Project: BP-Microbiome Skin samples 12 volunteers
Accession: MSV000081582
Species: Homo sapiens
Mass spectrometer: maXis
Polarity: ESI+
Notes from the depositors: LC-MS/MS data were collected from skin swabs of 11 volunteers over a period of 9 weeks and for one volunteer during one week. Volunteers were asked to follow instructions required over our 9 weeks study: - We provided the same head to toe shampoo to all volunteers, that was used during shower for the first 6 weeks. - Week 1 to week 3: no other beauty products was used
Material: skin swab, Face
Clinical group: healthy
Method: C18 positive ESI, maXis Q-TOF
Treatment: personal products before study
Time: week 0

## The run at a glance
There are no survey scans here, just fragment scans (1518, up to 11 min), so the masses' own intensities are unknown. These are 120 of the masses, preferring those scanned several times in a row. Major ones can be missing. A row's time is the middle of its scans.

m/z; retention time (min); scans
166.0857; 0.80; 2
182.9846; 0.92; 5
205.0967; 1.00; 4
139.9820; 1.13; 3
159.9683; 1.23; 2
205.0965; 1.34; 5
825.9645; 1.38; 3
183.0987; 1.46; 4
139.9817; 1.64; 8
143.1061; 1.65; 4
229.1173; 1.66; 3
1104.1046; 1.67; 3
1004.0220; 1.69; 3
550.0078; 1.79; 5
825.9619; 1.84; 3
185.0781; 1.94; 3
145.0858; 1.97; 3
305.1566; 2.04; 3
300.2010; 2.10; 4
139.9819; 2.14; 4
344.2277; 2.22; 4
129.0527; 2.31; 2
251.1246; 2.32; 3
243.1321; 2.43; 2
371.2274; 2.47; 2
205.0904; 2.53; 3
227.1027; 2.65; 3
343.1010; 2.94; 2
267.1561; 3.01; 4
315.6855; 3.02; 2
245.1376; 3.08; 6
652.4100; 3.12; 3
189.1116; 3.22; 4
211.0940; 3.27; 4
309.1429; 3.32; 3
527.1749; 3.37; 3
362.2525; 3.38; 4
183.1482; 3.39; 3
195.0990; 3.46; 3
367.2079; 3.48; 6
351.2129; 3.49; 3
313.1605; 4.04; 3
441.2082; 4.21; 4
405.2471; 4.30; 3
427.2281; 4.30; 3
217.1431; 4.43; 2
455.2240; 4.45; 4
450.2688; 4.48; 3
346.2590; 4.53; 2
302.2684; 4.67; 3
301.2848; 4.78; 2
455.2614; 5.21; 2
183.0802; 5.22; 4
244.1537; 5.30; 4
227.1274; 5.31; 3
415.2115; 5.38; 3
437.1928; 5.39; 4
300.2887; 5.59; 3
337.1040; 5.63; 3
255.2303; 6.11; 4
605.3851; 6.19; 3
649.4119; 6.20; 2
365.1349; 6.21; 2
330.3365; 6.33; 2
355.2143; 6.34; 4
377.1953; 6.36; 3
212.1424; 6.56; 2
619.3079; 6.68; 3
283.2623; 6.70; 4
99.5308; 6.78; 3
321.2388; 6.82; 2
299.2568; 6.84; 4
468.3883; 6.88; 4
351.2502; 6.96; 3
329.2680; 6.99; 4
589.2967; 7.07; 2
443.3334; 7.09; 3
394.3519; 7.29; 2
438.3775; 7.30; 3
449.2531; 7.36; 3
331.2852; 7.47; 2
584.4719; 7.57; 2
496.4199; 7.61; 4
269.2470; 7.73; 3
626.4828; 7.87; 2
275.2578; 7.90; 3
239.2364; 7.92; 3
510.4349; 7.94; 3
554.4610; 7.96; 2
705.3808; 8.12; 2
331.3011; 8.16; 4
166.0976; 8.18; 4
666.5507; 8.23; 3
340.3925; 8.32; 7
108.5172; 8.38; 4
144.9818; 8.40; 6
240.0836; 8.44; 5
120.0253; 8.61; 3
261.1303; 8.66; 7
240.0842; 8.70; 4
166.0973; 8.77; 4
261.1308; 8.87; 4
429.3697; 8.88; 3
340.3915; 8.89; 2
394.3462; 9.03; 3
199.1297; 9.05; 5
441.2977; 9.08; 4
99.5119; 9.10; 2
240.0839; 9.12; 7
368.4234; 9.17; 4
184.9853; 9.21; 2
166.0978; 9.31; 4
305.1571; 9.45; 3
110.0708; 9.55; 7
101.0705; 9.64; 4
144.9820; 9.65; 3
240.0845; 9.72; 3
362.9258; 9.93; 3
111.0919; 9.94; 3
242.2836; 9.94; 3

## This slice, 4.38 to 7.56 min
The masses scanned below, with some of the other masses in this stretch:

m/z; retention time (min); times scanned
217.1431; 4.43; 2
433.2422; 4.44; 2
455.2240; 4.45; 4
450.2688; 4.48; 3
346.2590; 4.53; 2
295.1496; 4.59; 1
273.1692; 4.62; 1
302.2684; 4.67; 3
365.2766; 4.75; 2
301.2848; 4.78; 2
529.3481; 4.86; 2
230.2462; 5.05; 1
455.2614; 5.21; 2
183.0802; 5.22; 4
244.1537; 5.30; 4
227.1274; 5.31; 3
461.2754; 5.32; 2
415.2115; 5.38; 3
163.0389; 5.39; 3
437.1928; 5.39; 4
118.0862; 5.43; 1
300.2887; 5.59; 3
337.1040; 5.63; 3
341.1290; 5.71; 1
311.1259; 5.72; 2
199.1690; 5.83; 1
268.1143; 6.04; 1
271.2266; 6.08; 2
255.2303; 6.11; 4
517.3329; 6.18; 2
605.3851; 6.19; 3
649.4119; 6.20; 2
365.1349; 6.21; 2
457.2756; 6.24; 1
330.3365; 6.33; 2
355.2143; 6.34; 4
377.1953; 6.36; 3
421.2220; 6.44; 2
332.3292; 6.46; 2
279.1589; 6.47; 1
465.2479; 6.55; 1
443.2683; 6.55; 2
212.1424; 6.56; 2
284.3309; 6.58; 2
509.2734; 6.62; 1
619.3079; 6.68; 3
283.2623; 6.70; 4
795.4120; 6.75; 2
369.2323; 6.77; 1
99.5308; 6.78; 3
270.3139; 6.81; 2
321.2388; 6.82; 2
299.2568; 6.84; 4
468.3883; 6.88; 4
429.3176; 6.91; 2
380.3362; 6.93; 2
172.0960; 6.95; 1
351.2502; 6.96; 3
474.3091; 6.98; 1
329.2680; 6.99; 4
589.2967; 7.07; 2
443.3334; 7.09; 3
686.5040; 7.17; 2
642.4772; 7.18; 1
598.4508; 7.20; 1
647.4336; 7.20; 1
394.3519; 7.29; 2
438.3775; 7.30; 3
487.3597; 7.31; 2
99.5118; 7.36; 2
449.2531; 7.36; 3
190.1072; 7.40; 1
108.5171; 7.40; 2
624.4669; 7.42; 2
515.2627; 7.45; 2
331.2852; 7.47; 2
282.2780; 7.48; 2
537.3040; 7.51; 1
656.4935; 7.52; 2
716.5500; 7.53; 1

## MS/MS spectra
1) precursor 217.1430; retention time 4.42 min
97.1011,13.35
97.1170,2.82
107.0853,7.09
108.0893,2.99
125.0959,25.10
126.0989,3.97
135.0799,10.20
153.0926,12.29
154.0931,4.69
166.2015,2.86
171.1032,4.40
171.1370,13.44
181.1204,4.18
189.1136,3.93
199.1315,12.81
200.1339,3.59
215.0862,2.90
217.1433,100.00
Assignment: Likely formula C11H20O4 ([M+H]+, ion C11H21O4+).
Chance of each structure for C11H20O4 [M+H]+: azelaic acid monoethyl ester, CCOC(=O)CCCCCCCC(=O)O, p=0.54 | Undecanedioic acid, O=C(O)CCCCCCCCCC(=O)O, p=0.03 | something else, p=0.43
Peak assignments: 97.1011 C7H13+ | 107.0853 C8H11+ | 125.0959 C8H13O+ | 135.0799 C9H11O+ | 171.1370 C10H19O2+ | 181.1204 C11H17O2+ | 189.1136 C9H17O4+ | 199.1315 C11H19O3+ | 217.1433 C11H21O4+ (precursor)

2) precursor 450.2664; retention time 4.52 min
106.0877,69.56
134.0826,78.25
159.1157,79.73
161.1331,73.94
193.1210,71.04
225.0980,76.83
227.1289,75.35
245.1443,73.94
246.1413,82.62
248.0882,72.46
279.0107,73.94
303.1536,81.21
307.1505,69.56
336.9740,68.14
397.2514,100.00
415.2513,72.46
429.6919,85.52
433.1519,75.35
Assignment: Tentative composition C21H40NO9+. A better scan would help confirm this.

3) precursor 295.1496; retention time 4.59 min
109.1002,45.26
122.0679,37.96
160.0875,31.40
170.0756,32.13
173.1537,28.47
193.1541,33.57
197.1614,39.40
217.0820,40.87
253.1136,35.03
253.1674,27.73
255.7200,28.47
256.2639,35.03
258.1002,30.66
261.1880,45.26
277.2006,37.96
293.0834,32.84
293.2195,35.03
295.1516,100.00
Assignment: Tentative composition C14H24NaO5+. This ion alone may not settle the call. Much of the strong signal is not assigned to this ion.

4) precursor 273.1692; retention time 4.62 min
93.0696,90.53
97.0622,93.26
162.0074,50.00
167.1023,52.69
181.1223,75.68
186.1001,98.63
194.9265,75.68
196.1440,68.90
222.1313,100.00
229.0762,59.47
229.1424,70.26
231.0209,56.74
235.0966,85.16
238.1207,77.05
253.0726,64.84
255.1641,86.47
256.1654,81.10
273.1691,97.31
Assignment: Tentative composition C14H25O5+. This ion alone may not settle the call. Much of the strong signal is not assigned to this ion.

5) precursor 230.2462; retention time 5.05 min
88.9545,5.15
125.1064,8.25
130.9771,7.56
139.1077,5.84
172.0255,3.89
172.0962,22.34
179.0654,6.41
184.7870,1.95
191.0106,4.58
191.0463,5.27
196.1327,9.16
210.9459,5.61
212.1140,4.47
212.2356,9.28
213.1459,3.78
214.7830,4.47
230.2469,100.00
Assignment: Tentative composition C14H32NO+. A better scan would help confirm this.

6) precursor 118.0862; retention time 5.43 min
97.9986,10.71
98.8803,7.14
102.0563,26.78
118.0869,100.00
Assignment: Ion formula C5H12NO2+; adduct and structure open.
Peak assignments: 102.0563 C4H8NO2+ | 118.0869 C5H12NO2+ (precursor)

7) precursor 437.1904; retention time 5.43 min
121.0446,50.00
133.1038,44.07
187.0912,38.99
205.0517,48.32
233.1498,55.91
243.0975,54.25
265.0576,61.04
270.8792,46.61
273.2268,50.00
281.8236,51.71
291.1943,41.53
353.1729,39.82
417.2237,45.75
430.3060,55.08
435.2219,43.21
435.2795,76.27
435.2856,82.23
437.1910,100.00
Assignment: Tentative composition C24H30NaO6+. This ion alone may not settle the call. Much of the strong signal is not assigned to this ion.

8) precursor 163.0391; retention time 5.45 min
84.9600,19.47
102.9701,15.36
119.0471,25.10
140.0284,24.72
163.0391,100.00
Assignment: Tentative composition C9H7O3+. A better scan would help confirm this.

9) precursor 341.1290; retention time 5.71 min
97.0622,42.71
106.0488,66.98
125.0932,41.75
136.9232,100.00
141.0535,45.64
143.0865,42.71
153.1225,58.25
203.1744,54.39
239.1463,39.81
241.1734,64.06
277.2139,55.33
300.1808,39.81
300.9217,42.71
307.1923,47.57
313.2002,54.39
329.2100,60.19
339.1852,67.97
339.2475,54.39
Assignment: Fragments with one fitting formula: 143.0865 C11H11+, 106.0488 C3H8NO3+. Formula: undetermined. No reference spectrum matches.

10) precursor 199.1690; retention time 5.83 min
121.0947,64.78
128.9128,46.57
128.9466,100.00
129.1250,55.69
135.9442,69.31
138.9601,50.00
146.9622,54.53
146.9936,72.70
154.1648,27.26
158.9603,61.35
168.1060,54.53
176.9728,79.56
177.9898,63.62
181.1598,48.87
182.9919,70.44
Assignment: Tentative composition C12H23O2+. Much of the strong signal is not assigned to this ion.

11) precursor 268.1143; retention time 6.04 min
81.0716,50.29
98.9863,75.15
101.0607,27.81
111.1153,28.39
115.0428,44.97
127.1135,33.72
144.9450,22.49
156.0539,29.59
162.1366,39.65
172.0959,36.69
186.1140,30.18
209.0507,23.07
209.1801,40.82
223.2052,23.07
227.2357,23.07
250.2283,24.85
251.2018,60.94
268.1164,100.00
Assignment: Fragments with one fitting formula: 111.1153 C8H15+, 101.0607 C5H9O2+. Formula: undetermined. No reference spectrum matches.

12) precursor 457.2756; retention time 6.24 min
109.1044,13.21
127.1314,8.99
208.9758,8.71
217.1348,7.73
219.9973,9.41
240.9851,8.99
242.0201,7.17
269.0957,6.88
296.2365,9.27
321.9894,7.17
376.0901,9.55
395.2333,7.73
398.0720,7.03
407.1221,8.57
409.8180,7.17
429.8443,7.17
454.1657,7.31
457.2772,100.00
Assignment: Tentative composition C22H42NaO8+. This ion alone may not settle the call.

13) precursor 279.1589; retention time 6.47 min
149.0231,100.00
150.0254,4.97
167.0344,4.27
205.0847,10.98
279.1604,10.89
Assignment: Likely formula C16H22O4 ([M+H]+, ion C16H23O4+). Likely class: Benzene and substituted derivatives.
Peak assignments: 149.0231 C8H5O3+ | 167.0344 C8H7O4+ | 205.0847 C12H13O3+ | 279.1604 C16H23O4+ (precursor)

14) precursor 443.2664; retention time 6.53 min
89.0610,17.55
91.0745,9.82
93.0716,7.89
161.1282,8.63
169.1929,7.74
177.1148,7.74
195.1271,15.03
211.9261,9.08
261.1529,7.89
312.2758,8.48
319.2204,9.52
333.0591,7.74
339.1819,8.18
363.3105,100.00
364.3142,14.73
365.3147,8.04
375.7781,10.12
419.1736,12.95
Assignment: Tentatively CCCCCCCCCCCCOCCOCCOCCOCCOS(=O)(=O)O or a related isomer (C20H42O8S, [M+H]+).
Peak assignments: 89.0610 C4H9O2+ | 91.0745 C4H11O2+ | 339.1819 C15H31O6S+ | 363.3105 C20H43O5+

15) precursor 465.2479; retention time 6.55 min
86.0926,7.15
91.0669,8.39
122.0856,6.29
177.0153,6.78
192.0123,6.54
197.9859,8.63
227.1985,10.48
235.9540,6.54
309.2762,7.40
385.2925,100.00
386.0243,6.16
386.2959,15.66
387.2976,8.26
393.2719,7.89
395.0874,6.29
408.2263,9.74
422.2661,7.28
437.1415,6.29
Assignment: Comes out with scan 14, and the two masses fit one molecule, C20H42O8S, as [M+H]+ there and [M+Na]+ here. Tentatively CCCCCCCCCCCCOCCOCCOCCOCCOS(=O)(=O)O or a related isomer (C20H42O8S, [M+Na]+). Likely class: Organic sulfuric acids and derivatives. This ion alone may not settle the call.
Peak assignments: 227.1985 C14H27O2+ | 309.2762 C18H38NaO2+ | 385.2925 C20H42NaO5+

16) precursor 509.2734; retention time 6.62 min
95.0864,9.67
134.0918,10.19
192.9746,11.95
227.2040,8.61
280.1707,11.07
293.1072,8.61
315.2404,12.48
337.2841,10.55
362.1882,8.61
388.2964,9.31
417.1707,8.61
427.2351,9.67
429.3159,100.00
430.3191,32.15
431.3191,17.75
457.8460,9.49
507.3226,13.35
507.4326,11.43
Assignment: Losses from the precursor: SO3 to 429.3159. Fragments with one fitting formula: 95.0864 C7H11+. Formula: undetermined. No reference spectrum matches.

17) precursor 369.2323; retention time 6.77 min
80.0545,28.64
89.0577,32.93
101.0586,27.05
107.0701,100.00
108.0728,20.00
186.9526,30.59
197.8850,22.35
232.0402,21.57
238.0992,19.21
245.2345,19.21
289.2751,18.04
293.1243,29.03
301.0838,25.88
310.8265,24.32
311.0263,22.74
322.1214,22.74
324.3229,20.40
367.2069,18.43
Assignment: Losses from the precursor: SO3 to 289.2751. Fragments with one fitting formula: 107.0701 C4H11O3+. Formula: undetermined. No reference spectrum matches.

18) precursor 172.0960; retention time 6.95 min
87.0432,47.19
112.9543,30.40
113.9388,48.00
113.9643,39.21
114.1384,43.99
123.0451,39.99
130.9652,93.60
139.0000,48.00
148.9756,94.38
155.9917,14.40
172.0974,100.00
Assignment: Fragments with one fitting formula: 87.0432 C4H7O2+. Formula: undetermined. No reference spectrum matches.

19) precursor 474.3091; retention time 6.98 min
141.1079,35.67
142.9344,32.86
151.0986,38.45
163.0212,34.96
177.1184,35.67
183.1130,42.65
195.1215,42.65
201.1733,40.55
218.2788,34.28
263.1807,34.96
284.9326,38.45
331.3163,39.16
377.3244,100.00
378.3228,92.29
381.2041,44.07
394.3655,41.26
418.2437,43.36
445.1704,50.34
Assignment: Losses from the precursor: C4H8 to 418.2437. Formula: undetermined. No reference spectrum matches.

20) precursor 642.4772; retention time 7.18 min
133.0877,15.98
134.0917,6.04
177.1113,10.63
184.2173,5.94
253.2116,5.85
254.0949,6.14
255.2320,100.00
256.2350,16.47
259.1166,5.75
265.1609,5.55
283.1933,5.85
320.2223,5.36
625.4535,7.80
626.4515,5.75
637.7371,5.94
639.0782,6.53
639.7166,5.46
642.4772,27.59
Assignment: Tentatively CCCCCCCCCCCCCC(=O)OCCOCCOCCOCCOCCOCCOCCOCCOCCO or a related isomer (C32H64O11, [M+NH4]+). Likely class: Fatty Acyls. A better scan would help confirm this.
Peak assignments: 177.1113 C8H17O4+ | 255.2320 C16H31O2+ | 259.1166 C12H19O6+ | 320.2223 C19H30NO3+ | 625.4535 C32H65O11+ | 626.4515 C31H64NO11+ | 642.4772 C32H68NO11+ (precursor)

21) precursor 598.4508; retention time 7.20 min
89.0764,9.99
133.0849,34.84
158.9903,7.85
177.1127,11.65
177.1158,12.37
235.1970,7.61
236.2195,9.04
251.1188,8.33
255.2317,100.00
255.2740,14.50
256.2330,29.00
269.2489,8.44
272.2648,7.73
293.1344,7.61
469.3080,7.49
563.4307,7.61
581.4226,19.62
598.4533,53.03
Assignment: Tentatively CCCCCCCCCCCCCC(=O)OCCOCCOCCOCCOCCOCCOCCOCCO or a related isomer (C30H60O10, [M+NH4]+). Likely class: Fatty Acyls. A better scan would help confirm this.
Peak assignments: 133.0849 C6H13O3+ | 177.1127 C8H17O4+ | 255.2317 C16H31O2+ | 269.2489 C17H33O2+ | 581.4226 C30H61O10+ | 598.4533 C30H64NO10+ (precursor)

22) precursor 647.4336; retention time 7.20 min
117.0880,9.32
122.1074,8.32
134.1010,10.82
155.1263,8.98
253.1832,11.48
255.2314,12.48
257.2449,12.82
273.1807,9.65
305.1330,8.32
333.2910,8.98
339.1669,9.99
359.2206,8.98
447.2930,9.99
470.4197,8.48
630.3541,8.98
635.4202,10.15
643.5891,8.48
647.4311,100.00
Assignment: Appears at about the same time as scan 20, and the two masses fit one molecule, C32H64O11, as [M+NH4]+ there and [M+Na]+ here. The ion is then C32H64NaO11+.

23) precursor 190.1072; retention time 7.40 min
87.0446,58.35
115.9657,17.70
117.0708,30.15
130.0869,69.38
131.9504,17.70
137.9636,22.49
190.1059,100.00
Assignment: Tentative composition C8H16NO4+.
Peak assignments: 87.0446 C4H7O2+ | 130.0869 C6H12NO2+ | 190.1059 C8H16NO4+ (precursor)

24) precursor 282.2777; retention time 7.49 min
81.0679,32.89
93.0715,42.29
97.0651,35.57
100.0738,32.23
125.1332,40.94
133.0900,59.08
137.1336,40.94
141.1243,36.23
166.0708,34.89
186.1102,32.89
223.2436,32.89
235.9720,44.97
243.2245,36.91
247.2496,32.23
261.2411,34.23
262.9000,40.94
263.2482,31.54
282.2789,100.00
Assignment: Ion formula C18H36NO+; adduct and structure open. A better scan would help confirm this. Much of the strong signal is not assigned to this ion.

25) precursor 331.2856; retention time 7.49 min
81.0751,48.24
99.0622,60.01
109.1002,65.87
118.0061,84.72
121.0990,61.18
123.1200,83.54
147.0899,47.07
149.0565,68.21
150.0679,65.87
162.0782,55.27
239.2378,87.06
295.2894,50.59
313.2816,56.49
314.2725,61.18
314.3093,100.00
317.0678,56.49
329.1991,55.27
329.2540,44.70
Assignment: Ion formula C19H39O4+; adduct and structure open. A better scan would help confirm this. Much of the strong signal is not assigned to this ion.

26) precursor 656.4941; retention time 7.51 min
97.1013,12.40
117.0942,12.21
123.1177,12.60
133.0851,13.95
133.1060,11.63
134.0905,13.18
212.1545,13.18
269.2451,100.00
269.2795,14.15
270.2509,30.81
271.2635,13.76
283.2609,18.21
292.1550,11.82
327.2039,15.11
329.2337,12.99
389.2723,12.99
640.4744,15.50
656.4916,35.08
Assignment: Tentative composition C33H70NO11+. The call may need more than this one scan.
Peak assignments: 97.1013 C7H13+ | 123.1177 C9H15+ | 133.0851 C6H13O3+ | 269.2451 C17H33O2+ | 271.2635 C17H35O2+ | 283.2609 C18H35O2+ | 292.1550 C16H22NO4+ | 329.2337 C18H33O5+ | 656.4916 C33H70NO11+ (precursor)

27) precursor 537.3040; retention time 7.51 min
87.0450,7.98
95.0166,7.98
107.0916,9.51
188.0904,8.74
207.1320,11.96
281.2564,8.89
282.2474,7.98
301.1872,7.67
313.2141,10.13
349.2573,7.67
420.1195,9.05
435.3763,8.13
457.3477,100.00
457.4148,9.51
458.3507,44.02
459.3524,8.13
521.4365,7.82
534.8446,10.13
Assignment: Losses from the precursor: SO3 to 457.3477. Fragments with one fitting formula: 87.0450 C4H7O2+. Formula: undetermined. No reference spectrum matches.

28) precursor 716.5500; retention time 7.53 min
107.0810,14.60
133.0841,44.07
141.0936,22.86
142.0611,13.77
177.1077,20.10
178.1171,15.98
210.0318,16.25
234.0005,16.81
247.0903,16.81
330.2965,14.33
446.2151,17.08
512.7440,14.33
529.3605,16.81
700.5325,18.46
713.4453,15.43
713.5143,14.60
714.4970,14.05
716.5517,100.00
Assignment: Tentative composition C36H78NO12+. A better scan would help confirm this. Much of the strong signal is not assigned to this ion.

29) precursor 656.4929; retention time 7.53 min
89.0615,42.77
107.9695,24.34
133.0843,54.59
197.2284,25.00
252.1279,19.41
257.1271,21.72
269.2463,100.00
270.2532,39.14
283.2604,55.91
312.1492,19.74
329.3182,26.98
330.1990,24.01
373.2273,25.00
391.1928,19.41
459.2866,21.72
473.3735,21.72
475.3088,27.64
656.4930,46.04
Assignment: Tentative composition C33H70NO11+. The call may need more than this one scan.

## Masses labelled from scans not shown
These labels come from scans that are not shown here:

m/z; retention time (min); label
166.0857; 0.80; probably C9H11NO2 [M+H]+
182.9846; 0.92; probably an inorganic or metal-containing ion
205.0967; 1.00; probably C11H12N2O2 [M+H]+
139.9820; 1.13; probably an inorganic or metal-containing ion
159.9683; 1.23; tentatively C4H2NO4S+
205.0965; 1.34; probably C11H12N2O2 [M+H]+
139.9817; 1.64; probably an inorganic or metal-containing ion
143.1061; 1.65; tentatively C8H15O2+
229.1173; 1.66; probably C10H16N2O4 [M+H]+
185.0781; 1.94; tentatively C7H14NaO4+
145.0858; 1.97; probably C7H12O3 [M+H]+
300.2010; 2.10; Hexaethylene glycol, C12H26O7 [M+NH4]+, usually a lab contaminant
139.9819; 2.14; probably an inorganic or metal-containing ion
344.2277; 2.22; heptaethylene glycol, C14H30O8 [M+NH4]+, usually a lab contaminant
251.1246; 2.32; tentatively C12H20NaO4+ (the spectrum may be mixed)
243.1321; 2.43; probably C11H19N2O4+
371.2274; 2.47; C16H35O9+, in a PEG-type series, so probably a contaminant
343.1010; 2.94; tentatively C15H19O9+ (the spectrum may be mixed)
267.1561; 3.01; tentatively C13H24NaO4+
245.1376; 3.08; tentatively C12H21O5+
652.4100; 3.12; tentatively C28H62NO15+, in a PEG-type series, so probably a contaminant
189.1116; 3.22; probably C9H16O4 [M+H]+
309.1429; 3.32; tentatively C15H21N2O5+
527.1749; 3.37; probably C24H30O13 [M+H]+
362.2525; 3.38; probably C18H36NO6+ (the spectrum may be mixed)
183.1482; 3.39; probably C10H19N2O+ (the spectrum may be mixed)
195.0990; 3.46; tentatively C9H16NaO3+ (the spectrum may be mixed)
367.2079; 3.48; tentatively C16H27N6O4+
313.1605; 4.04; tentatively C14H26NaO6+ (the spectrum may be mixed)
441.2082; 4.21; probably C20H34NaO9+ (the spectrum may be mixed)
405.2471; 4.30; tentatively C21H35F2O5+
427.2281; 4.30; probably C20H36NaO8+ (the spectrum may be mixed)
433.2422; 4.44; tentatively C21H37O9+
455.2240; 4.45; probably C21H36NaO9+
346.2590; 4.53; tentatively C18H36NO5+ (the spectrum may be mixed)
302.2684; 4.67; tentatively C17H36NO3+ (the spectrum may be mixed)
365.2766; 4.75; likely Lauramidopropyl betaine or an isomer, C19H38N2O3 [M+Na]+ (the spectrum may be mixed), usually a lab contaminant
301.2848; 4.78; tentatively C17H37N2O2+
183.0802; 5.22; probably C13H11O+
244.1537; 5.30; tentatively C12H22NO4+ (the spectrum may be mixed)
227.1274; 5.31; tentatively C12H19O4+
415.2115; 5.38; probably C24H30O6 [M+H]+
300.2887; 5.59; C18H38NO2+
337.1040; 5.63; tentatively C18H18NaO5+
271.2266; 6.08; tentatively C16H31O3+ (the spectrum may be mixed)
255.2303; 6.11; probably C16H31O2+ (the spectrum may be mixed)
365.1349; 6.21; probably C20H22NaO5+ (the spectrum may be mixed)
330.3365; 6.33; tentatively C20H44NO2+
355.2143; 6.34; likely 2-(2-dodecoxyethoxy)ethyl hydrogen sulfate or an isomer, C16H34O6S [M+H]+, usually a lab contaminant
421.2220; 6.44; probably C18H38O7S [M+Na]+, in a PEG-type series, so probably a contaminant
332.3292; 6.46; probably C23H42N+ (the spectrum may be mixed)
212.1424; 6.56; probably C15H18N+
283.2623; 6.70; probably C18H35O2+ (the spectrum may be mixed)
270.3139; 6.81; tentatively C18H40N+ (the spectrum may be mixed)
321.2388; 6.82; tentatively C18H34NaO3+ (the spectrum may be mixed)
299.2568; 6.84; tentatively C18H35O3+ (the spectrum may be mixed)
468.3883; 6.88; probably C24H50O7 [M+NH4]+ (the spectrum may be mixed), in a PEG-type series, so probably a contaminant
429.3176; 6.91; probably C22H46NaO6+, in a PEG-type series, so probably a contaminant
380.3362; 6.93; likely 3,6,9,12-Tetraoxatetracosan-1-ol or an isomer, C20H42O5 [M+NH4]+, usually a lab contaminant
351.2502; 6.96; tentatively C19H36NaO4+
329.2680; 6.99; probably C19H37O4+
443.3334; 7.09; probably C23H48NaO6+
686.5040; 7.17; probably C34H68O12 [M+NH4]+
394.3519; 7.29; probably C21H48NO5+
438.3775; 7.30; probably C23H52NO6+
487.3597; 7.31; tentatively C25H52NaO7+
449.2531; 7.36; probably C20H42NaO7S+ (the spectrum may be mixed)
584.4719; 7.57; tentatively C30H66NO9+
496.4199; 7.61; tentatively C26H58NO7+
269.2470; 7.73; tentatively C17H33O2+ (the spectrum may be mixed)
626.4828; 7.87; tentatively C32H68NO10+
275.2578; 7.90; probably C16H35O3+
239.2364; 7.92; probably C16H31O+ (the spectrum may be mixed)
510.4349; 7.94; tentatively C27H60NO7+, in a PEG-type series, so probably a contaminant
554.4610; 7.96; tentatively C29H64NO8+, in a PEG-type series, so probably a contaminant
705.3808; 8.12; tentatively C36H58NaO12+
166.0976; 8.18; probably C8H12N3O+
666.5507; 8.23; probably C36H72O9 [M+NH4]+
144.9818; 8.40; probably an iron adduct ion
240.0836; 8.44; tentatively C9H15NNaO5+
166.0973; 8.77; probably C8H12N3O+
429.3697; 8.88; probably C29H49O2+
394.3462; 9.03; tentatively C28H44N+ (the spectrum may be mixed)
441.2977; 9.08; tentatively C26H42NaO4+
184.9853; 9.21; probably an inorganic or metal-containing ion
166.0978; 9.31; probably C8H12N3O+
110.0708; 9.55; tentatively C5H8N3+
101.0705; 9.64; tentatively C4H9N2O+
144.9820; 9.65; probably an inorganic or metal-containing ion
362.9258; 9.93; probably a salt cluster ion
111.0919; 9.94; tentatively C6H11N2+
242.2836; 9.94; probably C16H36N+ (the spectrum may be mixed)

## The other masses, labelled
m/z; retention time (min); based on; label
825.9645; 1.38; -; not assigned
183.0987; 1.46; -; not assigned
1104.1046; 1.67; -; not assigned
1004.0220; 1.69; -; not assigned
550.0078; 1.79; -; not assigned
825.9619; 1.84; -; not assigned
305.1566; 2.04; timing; probably [M+Na]+ of the molecule that gives 300.2010 (Hexaethylene glycol), usually a lab contaminant
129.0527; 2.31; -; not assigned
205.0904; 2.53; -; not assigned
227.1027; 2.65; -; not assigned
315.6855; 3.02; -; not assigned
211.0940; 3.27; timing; probably [M+Na]+ of the molecule that gives 189.1116 (C9H16O4)
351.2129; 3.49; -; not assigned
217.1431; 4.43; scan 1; probably C11H20O4 [M+H]+
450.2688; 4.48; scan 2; tentatively C21H40NO9+
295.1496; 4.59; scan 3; tentatively C14H24NaO5+ (the spectrum may be mixed)
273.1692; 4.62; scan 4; tentatively C14H25O5+ (the spectrum may be mixed)
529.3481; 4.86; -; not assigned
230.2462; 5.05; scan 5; tentatively C14H32NO+
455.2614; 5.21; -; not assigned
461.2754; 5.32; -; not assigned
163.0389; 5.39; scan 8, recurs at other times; tentatively C9H7O3+ (perhaps background, or a peak's tail)
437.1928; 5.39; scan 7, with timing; probably [M+Na]+ of the molecule that gives 415.2115 (C24H30O6)
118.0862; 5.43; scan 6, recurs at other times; C5H12NO2+ (perhaps background, or a peak's tail)
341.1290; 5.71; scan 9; not assigned
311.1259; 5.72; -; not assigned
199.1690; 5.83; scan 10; tentatively C12H23O2+ (the spectrum may be mixed)
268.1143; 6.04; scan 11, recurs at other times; not assigned (perhaps background, or a peak's tail)
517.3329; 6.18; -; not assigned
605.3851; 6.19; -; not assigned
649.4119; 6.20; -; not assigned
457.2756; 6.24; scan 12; tentatively C22H42NaO8+
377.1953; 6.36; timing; probably [M+Na]+ of the molecule that gives 355.2143 (likely 2-(2-dodecoxyethoxy)ethyl hydrogen sulfate or an isomer), usually a lab contaminant
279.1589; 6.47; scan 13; probably C16H22O4 [M+H]+
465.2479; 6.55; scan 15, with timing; probably [M+Na]+ of the molecule that gives 443.2683 (tentatively CCCCCCCCCCCCOCCOCCOCCOCCOS(=O)(=O)O or an isomer), usually a lab contaminant
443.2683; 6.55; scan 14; tentatively CCCCCCCCCCCCOCCOCCOCCOCCOS(=O)(=O)O or an isomer, C20H42O8S [M+H]+, usually a lab contaminant
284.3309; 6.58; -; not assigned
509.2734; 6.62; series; probably a PEG-type polymer or detergent, one of a series with steps of C2H4O
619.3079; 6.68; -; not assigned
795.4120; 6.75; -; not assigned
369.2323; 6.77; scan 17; not assigned
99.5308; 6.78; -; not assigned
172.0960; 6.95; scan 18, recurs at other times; not assigned (perhaps background, or a peak's tail)
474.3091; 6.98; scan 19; not assigned
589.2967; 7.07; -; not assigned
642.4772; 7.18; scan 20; tentatively CCCCCCCCCCCCCC(=O)OCCOCCOCCOCCOCCOCCOCCOCCOCCO or an isomer, C32H64O11 [M+NH4]+, usually a lab contaminant
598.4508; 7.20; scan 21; tentatively CCCCCCCCCCCCCC(=O)OCCOCCOCCOCCOCCOCCOCCOCCO or an isomer, C30H60O10 [M+NH4]+, usually a lab contaminant
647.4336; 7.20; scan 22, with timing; probably [M+Na]+ of the molecule that gives 642.4772 (C32H64O11), usually a lab contaminant
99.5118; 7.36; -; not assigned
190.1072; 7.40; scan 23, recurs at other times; tentatively C8H16NO4+ (perhaps background, or a peak's tail)
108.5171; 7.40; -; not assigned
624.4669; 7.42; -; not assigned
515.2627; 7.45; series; probably a PEG-type polymer or detergent, one of a series with steps of C2H4O
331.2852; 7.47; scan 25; probably C19H39O4+ (the spectrum may be mixed)
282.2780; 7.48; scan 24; probably C18H36NO+ (the spectrum may be mixed)
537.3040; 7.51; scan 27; not assigned
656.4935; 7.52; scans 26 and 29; tentatively C33H70NO11+
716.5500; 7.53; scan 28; tentatively C36H78NO12+ (the spectrum may be mixed)
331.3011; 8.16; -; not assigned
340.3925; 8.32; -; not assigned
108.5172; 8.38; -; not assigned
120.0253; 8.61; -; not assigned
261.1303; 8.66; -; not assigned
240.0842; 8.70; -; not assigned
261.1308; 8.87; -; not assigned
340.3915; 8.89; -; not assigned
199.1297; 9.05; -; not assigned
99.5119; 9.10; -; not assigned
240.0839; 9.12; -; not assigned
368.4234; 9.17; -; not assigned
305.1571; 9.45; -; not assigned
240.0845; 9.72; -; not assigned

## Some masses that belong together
- At 2.10 min, 2 masses probably come from one molecule, Hexaethylene glycol (C12H26O7), usually a lab contaminant: 300.2010 [M+NH4]+ and 305.1566 [M+Na]+.
- At 3.22 min, 2 masses probably come from one molecule, C9H16O4: 189.1116 [M+H]+ and 211.0940 [M+Na]+.
- At 5.38 min, 2 masses probably come from one molecule, C24H30O6: 415.2115 [M+H]+ and 437.1928 [M+Na]+.
- At 6.34 min, 2 masses probably come from one molecule, likely 2-(2-dodecoxyethoxy)ethyl hydrogen sulfate or an isomer (C16H34O6S), usually a lab contaminant: 355.2143 [M+H]+ and 377.1953 [M+Na]+.
- At 6.55 min, 2 masses probably come from one molecule, tentatively CCCCCCCCCCCCOCCOCCOCCOCCOS(=O)(=O)O or an isomer (C20H42O8S), usually a lab contaminant: 443.2683 [M+H]+ and 465.2479 [M+Na]+.
- At 7.18 min, 2 masses probably come from one molecule, tentatively CCCCCCCCCCCCCC(=O)OCCOCCOCCOCCOCCOCCOCCOCCOCCO or an isomer (C32H64O11), usually a lab contaminant: 642.4772 [M+NH4]+ and 647.4336 [M+Na]+.